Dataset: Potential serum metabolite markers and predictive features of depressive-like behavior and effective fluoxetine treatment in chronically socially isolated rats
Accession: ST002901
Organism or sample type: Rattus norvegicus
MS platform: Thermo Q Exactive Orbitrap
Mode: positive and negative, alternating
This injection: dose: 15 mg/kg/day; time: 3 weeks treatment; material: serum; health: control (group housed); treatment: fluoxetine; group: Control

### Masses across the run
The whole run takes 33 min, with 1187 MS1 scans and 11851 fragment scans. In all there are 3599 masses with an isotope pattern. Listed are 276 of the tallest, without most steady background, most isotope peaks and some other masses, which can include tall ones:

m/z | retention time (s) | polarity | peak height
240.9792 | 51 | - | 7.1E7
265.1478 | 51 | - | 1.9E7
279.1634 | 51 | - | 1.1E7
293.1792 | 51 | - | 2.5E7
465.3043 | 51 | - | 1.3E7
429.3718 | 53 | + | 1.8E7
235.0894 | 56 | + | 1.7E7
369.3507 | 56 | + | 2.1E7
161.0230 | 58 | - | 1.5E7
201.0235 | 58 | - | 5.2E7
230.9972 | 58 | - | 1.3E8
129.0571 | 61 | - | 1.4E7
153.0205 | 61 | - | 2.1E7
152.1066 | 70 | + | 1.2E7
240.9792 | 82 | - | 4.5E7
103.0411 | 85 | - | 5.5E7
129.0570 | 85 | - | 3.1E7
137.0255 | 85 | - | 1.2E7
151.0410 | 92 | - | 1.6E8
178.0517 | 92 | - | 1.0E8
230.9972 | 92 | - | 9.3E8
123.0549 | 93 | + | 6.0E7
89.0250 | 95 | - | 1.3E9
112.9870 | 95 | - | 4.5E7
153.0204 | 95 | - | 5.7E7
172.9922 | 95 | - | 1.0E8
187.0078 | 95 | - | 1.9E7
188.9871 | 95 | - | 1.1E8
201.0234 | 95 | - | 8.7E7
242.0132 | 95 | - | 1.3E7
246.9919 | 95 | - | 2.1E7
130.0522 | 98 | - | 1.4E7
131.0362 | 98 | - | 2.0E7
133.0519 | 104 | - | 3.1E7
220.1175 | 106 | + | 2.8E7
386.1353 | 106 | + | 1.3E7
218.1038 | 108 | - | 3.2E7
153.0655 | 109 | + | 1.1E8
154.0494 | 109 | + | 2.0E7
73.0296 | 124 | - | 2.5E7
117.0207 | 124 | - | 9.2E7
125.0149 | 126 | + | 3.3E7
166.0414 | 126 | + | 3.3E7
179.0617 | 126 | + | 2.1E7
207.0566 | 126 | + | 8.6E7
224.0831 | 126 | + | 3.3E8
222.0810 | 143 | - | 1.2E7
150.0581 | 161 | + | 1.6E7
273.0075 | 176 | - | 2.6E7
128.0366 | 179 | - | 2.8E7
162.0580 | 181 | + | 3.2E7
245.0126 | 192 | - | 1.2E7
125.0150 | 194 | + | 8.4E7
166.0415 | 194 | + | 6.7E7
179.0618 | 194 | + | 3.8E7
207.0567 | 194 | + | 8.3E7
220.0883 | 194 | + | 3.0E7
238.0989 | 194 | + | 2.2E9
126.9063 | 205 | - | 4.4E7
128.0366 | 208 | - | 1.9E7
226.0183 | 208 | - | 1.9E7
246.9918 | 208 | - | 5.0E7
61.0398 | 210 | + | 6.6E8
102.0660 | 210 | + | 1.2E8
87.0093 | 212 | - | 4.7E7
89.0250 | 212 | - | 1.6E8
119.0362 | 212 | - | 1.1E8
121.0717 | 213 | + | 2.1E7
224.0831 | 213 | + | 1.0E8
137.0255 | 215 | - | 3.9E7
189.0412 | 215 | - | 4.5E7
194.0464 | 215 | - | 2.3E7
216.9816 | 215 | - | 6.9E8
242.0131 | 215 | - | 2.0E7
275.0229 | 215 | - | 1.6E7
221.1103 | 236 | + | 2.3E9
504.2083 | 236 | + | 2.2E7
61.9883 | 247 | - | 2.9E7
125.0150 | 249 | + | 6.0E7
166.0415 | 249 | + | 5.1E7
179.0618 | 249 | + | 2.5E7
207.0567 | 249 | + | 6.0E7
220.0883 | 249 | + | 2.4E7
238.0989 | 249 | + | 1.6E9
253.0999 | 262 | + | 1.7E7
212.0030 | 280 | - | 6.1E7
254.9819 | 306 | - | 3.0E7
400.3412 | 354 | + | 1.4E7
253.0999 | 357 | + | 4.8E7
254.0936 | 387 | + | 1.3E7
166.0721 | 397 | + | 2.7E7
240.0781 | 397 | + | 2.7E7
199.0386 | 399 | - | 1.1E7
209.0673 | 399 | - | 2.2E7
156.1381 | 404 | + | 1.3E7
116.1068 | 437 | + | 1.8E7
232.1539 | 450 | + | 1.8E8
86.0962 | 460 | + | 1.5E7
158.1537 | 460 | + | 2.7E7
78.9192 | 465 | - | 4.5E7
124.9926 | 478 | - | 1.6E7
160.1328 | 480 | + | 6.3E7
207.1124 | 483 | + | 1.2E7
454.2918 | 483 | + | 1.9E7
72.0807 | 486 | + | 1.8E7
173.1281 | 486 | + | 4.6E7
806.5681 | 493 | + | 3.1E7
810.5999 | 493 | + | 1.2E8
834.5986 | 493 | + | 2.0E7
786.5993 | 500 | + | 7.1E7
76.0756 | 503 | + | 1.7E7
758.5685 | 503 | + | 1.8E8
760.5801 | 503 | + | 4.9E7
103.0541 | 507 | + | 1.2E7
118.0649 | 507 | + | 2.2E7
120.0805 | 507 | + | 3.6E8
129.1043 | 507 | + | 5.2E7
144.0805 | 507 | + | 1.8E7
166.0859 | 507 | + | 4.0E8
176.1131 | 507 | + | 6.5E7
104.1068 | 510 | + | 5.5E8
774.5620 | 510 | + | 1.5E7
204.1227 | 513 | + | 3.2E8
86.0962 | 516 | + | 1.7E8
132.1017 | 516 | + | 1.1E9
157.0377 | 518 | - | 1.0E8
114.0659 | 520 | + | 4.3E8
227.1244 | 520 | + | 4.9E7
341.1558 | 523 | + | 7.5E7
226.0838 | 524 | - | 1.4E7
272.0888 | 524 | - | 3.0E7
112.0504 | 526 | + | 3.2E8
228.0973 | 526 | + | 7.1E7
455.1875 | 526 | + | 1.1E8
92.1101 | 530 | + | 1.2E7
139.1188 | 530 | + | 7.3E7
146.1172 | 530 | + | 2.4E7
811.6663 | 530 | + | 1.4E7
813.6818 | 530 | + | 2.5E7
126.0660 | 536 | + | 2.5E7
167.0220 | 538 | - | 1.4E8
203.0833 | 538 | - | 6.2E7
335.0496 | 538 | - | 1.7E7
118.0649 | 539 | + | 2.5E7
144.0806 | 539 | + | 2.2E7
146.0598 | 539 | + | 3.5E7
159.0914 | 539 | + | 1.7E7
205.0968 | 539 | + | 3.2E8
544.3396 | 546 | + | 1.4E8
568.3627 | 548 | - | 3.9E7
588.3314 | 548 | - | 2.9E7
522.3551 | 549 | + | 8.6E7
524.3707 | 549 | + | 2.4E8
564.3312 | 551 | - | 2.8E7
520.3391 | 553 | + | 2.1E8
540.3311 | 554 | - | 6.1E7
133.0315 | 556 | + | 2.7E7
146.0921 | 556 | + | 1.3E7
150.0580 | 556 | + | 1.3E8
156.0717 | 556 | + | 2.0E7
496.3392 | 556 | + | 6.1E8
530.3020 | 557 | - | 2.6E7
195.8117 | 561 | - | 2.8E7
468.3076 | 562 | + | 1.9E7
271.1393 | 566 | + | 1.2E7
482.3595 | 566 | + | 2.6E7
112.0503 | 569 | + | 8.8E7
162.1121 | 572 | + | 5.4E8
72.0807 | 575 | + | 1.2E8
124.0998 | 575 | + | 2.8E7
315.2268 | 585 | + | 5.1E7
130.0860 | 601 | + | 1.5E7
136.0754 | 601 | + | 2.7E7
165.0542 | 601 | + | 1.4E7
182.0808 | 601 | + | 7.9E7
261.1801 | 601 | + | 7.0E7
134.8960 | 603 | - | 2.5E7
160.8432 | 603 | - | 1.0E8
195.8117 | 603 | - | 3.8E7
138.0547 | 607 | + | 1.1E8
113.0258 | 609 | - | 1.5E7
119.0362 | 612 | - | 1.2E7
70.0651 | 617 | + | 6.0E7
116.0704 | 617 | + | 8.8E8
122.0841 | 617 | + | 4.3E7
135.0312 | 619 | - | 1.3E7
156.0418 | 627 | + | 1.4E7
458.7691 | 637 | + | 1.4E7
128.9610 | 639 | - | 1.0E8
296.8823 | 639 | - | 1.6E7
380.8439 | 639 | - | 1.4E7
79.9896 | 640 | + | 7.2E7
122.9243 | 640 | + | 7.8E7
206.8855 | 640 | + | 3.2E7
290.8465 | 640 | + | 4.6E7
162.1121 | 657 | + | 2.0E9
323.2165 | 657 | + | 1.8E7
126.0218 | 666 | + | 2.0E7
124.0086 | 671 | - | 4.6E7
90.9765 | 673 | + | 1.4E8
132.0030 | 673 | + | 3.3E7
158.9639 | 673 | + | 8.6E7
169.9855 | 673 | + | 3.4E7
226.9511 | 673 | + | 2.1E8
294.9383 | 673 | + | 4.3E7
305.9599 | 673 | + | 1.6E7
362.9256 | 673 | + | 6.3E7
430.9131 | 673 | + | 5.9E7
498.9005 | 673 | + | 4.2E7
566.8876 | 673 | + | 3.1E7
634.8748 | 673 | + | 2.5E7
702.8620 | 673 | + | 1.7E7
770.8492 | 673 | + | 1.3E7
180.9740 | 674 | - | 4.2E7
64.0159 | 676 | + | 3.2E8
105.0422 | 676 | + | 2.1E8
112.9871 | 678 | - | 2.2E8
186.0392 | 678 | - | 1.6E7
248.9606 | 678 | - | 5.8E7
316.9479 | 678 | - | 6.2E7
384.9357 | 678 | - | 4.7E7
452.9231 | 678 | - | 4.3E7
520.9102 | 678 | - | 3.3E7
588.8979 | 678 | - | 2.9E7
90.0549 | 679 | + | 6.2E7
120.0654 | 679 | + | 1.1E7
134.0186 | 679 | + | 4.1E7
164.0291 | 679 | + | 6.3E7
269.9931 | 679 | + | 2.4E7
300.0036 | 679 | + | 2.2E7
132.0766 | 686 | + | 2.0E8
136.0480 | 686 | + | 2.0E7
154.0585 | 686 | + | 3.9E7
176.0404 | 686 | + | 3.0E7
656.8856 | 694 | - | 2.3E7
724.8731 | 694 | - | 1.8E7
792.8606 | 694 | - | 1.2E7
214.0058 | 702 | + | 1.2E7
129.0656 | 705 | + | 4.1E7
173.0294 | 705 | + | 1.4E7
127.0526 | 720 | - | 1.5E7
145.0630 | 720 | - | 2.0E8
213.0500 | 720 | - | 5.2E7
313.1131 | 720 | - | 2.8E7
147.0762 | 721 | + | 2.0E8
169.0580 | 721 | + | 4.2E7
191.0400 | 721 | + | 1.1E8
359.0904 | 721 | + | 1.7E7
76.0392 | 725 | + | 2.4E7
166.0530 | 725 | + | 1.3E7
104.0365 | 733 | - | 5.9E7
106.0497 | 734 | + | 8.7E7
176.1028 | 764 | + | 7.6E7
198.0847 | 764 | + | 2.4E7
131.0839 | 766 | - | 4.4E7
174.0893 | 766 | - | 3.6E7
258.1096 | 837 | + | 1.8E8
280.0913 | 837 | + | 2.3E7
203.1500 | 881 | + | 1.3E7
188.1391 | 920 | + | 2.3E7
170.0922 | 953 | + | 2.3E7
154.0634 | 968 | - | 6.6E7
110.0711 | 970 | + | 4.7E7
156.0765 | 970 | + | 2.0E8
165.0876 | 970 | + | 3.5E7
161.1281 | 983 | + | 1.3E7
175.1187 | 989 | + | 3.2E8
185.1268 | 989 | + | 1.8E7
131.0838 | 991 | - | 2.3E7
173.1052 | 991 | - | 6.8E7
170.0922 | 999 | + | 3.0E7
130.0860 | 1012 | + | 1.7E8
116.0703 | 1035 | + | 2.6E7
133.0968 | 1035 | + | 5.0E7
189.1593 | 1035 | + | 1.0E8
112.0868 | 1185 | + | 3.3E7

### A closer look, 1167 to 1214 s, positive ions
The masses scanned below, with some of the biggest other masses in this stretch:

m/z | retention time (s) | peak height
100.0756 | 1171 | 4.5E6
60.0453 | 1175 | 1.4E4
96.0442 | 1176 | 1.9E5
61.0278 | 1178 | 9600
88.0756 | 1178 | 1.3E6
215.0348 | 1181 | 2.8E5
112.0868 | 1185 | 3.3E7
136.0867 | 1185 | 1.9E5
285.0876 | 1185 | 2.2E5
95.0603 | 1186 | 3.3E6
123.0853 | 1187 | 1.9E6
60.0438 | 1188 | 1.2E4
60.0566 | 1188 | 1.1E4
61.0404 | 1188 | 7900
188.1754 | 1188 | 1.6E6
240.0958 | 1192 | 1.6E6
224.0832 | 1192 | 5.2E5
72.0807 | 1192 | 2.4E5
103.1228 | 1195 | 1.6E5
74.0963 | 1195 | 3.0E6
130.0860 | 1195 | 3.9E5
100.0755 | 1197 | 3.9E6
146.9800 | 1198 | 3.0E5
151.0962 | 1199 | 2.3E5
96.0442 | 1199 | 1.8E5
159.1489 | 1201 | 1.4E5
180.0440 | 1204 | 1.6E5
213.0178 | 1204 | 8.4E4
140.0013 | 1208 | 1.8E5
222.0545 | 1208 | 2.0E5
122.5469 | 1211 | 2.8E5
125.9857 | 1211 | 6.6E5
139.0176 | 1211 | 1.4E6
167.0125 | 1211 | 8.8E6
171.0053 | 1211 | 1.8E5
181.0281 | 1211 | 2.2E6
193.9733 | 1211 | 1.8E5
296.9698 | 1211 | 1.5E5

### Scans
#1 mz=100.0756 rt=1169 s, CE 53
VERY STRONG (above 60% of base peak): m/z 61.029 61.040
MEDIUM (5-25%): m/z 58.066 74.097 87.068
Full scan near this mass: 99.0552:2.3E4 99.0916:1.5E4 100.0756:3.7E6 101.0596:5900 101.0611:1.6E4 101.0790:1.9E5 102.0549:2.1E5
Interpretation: Ion formula C5H10NO+; adduct and structure open. This scan alone may not settle the call. Some main peaks are unassigned, so the spectrum may be mixed.

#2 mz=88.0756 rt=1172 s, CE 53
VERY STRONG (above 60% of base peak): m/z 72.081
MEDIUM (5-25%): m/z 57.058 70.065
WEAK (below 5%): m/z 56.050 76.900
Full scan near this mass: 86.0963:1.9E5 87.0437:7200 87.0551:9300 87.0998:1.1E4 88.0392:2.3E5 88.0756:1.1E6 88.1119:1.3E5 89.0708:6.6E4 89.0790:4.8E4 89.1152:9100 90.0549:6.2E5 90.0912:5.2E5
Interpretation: Ion C4H10NO+, likely [M+H]+ of C4H9NO; structure open.

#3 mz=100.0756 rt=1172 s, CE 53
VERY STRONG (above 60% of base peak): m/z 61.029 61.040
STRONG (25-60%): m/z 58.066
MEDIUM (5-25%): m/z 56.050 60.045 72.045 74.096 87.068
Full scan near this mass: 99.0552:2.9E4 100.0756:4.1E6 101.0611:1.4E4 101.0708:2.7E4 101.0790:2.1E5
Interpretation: Ion formula C5H10NO+; adduct and structure open. Some main peaks are unassigned, so the spectrum may be mixed.

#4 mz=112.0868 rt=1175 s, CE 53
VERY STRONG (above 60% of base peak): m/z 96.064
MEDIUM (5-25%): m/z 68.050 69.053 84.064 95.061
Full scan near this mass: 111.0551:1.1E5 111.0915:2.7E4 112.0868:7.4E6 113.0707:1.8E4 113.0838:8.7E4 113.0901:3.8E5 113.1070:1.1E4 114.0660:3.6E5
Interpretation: Ion formula C5H10N3+; adduct and structure open. Some main peaks are unassigned, so the spectrum may be mixed.

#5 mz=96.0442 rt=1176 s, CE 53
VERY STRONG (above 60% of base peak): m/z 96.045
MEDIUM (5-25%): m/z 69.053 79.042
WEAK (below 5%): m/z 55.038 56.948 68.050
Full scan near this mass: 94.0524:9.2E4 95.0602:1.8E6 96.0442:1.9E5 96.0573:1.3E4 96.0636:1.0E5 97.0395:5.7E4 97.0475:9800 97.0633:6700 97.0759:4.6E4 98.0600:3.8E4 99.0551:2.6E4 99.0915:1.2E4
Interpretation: Ion formula C5H6NO+; adduct and structure open. (p = 1.00).
Assigned peaks:
68.050 C4H6N+ loss of CO
79.042 C5H5N+•
96.045 precursor

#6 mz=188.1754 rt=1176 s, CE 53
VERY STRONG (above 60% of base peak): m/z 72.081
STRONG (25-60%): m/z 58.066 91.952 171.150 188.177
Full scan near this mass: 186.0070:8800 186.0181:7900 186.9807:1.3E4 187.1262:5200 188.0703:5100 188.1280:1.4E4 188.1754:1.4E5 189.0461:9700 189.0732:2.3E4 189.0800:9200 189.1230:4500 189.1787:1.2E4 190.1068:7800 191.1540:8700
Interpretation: Tentatively N1-Acetylspermidine, CC(=O)NCCCNCCCCN or a related isomer (C9H21N3O, [M+H]+). (p = 0.52).
Assigned peaks:
58.066 C3H8N+ loss of C6H14N2O
72.081 C4H10N+ loss of C5H12N2O
171.150 C9H19N2O+ loss of NH3
188.177 precursor
Structure candidates for C9H21N3O [M+H]+, most likely first:
N1-Acetylspermidine, CC(=O)NCCCNCCCCN, p=34%
N8-Acetylspermidine, CC(=O)NCCCCNCCCN, p=5%
N-(4-aminobutyl)-3-(ethylamino)propanamide, CCNCCC(=O)NCCCCN, p=4%
not listed, p=57%

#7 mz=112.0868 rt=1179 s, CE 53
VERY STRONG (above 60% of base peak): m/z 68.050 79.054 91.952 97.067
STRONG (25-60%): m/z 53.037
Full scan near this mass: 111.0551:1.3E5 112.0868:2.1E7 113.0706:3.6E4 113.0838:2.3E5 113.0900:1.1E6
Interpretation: Ion formula C5H10N3+; adduct and structure open. Some main peaks are unassigned, so the spectrum may be mixed.

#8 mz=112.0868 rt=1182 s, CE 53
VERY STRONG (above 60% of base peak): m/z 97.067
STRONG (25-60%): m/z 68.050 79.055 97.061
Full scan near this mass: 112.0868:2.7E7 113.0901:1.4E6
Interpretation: Ion C5H10N3+, likely [M+H]+ of C5H9N3; structure open. Some main peaks are unassigned, so the spectrum may be mixed.

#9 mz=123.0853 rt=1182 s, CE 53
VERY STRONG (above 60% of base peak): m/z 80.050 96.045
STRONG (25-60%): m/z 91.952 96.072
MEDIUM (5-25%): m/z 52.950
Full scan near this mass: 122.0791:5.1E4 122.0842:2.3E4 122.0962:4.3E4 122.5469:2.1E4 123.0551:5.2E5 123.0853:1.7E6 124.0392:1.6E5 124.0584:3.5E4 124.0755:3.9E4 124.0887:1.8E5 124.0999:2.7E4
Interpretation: No confident match or formula.

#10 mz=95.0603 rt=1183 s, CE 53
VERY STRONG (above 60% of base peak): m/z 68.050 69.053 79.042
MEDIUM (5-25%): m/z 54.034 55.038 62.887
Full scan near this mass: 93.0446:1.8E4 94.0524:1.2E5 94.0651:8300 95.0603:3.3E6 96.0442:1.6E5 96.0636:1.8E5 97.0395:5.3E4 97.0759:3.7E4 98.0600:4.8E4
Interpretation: Ion formula C5H7N2+; adduct and structure open. (p = 1.00).
Assigned peaks:
54.034 C3H4N+ loss of C2H3N
68.050 C4H6N+ loss of HCN
79.042 C5H5N+•

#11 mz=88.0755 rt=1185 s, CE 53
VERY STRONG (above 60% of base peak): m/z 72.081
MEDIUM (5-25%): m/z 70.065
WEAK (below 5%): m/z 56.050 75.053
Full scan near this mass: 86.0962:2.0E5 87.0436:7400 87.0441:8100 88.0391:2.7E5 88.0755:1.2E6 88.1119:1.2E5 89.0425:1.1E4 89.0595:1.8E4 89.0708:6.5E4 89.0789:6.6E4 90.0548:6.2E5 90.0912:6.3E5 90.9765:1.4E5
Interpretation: Ion C4H10NO+, likely [M+H]+ of C4H9NO; structure open.

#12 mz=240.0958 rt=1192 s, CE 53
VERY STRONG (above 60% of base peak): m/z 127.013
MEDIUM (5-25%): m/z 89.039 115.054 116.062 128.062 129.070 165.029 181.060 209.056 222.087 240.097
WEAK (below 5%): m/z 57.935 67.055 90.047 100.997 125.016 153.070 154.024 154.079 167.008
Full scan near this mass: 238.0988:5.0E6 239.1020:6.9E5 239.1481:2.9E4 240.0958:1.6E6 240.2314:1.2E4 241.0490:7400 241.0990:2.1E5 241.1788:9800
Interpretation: Ion formula C13H17ClNO+; adduct and structure open. What was isolated is the M+2 isotope of that ion.

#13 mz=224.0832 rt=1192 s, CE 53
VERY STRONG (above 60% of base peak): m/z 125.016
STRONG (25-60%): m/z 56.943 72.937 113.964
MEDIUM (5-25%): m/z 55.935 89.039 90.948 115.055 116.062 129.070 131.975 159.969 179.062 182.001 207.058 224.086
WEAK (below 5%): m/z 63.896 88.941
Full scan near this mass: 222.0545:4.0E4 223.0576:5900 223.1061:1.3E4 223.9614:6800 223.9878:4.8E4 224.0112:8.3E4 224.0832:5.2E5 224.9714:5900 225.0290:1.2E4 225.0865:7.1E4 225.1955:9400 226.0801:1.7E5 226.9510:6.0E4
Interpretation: Ion formula C12H15ClNO+; adduct and structure open. Some main peaks are unassigned, so the spectrum may be mixed.

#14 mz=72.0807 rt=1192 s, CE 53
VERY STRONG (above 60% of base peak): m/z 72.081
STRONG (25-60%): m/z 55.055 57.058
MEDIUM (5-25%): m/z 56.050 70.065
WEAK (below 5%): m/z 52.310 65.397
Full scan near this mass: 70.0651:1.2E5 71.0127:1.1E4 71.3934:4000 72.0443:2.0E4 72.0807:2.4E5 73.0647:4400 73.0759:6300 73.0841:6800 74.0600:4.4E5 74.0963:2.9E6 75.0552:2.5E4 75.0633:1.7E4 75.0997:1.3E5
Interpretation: Ion formula C4H10N+; adduct and structure open. (p = 1.00).
Assigned peaks:
55.055 C4H7+ loss of NH3
56.050 C3H6N+ loss of CH4
72.081 precursor

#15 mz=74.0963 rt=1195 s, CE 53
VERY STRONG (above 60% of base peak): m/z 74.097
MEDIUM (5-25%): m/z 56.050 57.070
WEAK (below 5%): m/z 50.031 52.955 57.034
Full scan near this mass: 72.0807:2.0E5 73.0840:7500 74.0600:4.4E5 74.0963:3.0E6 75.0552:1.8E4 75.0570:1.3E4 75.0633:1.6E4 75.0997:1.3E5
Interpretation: Ion formula C4H12N+; adduct and structure open. (p = 1.00). Class: Organonitrogen compounds.
Assigned peaks:
57.070 C4H9+ loss of NH3
74.097 precursor

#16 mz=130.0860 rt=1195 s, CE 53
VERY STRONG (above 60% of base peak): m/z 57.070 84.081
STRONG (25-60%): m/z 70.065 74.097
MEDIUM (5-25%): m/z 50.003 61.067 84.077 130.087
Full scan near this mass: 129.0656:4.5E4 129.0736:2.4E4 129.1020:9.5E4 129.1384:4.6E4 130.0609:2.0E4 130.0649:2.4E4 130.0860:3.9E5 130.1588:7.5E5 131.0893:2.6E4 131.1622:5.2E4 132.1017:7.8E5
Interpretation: [M+H]+ of C6H11NO2; best candidate, uncertain: Pipecolic acid, O=C(O)C1CCCCN1. (p = 0.56) The spectrum may be mixed.
Assigned peaks:
50.003 C3N+
57.070 C4H9+ loss of C2H3NO2
70.065 C4H8N+ loss of C2H4O2
74.097 C4H12N+ loss of C2O2
84.081 C5H10N+ loss of CH2O2
130.087 precursor
Structure candidates for C6H11NO2 [M+H]+, most likely first:
Pipecolic acid, O=C(O)C1CCCCN1, p=56%
not listed, p=44%

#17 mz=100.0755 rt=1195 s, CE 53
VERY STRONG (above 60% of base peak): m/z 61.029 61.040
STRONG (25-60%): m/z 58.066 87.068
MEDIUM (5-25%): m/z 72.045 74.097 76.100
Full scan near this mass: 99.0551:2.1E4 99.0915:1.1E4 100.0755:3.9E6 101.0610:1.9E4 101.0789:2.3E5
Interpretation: Ion formula C5H10NO+; adduct and structure open. Some main peaks are unassigned, so the spectrum may be mixed.

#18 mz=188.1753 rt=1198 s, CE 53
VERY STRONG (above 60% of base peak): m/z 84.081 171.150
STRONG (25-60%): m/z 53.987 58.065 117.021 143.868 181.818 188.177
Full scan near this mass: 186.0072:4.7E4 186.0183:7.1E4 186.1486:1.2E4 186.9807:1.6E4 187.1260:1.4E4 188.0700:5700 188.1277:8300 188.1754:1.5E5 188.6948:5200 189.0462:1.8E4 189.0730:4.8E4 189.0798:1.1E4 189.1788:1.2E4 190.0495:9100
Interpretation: Tentative composition C9H22N3O+. (p = 0.90).
Assigned peaks:
58.065 C3H8N+ loss of C6H14N2O
84.081 C5H10N+ loss of C4H12N2O
171.150 C9H19N2O+ loss of NH3
188.177 precursor
Structure candidates for C9H21N3O [M+H]+, most likely first:
N8-Acetylspermidine, CC(=O)NCCCCNCCCN, p=8%
1-oxa-4,7,11-triazacyclotridecane, C1CNCCNCCOCCNC1, p=6%
N1-Acetylspermidine, CC(=O)NCCCNCCCCN, p=5%
CCCN(CCCCCN)NC=O (in silico), p=4%
not listed, p=77%

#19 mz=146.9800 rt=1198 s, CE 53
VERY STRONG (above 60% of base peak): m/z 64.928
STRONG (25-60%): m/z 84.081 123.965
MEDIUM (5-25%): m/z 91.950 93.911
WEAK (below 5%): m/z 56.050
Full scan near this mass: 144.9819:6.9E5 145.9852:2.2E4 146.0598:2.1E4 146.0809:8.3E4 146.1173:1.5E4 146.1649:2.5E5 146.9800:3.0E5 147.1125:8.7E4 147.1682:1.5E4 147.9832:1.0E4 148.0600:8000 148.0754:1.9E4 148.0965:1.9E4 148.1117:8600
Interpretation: Reads as inorganic or metal-containing ion. (p = 0.80)

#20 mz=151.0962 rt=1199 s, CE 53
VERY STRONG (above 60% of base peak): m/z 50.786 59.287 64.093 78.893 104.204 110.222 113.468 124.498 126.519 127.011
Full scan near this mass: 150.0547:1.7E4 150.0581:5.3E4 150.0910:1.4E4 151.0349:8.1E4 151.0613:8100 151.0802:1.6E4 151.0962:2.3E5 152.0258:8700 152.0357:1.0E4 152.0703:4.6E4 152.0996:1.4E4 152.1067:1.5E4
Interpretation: Ion formula C6H15O4+; adduct and structure open. Some main peaks are unassigned, so the spectrum may be mixed.

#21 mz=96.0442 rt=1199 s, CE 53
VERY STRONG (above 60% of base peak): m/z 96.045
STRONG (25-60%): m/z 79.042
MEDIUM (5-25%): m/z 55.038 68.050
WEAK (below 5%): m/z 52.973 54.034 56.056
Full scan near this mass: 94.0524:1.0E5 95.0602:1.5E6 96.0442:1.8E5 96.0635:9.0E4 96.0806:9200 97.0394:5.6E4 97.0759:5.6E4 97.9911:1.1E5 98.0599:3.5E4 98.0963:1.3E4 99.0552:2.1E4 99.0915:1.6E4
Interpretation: [M+H]+ of C5H5NO; best candidate, uncertain: Pyridine-N-oxide, [O-][n+]1ccccc1. (p = 0.53).
Assigned peaks:
54.034 C3H4N+ loss of C2H2O
68.050 C4H6N+ loss of CO
79.042 C5H5N+•
96.045 precursor
Structure candidates for C5H5NO [M+H]+, most likely first:
Pyridine-N-oxide, [O-][n+]1ccccc1, p=53%
N-cyclopenta-2,4-dien-1-ylidenehydroxylamine, ON=C1C=CC=C1, p=10%
not listed, p=37%

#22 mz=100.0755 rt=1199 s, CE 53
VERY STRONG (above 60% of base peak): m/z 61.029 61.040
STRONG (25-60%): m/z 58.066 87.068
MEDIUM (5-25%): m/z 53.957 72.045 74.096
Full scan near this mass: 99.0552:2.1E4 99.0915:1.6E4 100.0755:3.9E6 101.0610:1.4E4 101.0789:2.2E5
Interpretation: Ion formula C5H10NO+; adduct and structure open. This scan alone may not settle the call. Some main peaks are unassigned, so the spectrum may be mixed.

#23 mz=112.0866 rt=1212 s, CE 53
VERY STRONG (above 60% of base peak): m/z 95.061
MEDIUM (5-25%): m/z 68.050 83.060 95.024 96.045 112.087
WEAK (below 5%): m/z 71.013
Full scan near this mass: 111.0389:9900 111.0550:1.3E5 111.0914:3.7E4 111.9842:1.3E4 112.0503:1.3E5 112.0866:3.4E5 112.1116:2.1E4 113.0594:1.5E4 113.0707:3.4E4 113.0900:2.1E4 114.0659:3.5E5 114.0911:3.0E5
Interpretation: Ion formula C5H10N3+; adduct and structure open. (p = 1.00). Class: Organonitrogen compounds. Possibly formed in the source.
Assigned peaks:
68.050 C4H6N+ loss of CH4N2
83.060 C4H7N2+ loss of CH3N
95.061 C5H7N2+ loss of NH3
112.087 precursor

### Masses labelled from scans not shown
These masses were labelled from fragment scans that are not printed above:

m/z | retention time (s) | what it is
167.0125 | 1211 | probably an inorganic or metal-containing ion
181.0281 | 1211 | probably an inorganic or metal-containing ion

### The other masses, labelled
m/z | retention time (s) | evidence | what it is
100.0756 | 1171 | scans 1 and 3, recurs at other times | probably C5H10NO+ (the spectrum may be mixed) (perhaps background, or a peak's tail)
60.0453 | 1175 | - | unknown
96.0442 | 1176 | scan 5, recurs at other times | C5H6NO+ (perhaps background, or a peak's tail)
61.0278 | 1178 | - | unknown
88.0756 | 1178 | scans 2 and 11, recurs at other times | probably C4H9NO [M+H]+ (perhaps background, or a peak's tail)
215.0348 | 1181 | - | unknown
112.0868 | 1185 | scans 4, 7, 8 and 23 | probably C5H9N3 [M+H]+ (the spectrum may be mixed)
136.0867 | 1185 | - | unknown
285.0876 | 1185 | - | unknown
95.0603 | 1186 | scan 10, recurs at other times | C5H7N2+ (perhaps background, or a peak's tail)
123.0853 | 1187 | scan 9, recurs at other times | unknown (perhaps background, or a peak's tail)
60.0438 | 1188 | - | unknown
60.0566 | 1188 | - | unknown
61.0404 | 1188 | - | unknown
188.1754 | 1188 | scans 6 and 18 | tentatively N1-Acetylspermidine or an isomer, C9H21N3O [M+H]+
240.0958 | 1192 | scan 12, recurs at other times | perhaps an isotope peak of C13H17ClNO+ (perhaps background, or a peak's tail)
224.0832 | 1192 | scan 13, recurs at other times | probably C12H15ClNO+ (the spectrum may be mixed) (perhaps background, or a peak's tail)
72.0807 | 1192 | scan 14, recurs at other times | C4H10N+ (perhaps background, or a peak's tail)
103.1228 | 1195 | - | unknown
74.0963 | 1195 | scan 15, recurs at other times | C4H12N+ (perhaps background, or a peak's tail)
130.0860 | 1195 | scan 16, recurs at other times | tentatively Pipecolic acid, C6H11NO2 [M+H]+ (the spectrum may be mixed) (perhaps background, or a peak's tail)
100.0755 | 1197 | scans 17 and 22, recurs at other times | probably C5H10NO+ (the spectrum may be mixed) (perhaps background, or a peak's tail)
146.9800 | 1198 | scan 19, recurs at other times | probably an inorganic or metal-containing ion (perhaps background, or a peak's tail)
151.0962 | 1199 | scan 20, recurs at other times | probably C6H15O4+ (the spectrum may be mixed) (perhaps background, or a peak's tail)
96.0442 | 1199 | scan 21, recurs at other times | tentatively Pyridine-N-oxide, C5H5NO [M+H]+ (perhaps background, or a peak's tail)
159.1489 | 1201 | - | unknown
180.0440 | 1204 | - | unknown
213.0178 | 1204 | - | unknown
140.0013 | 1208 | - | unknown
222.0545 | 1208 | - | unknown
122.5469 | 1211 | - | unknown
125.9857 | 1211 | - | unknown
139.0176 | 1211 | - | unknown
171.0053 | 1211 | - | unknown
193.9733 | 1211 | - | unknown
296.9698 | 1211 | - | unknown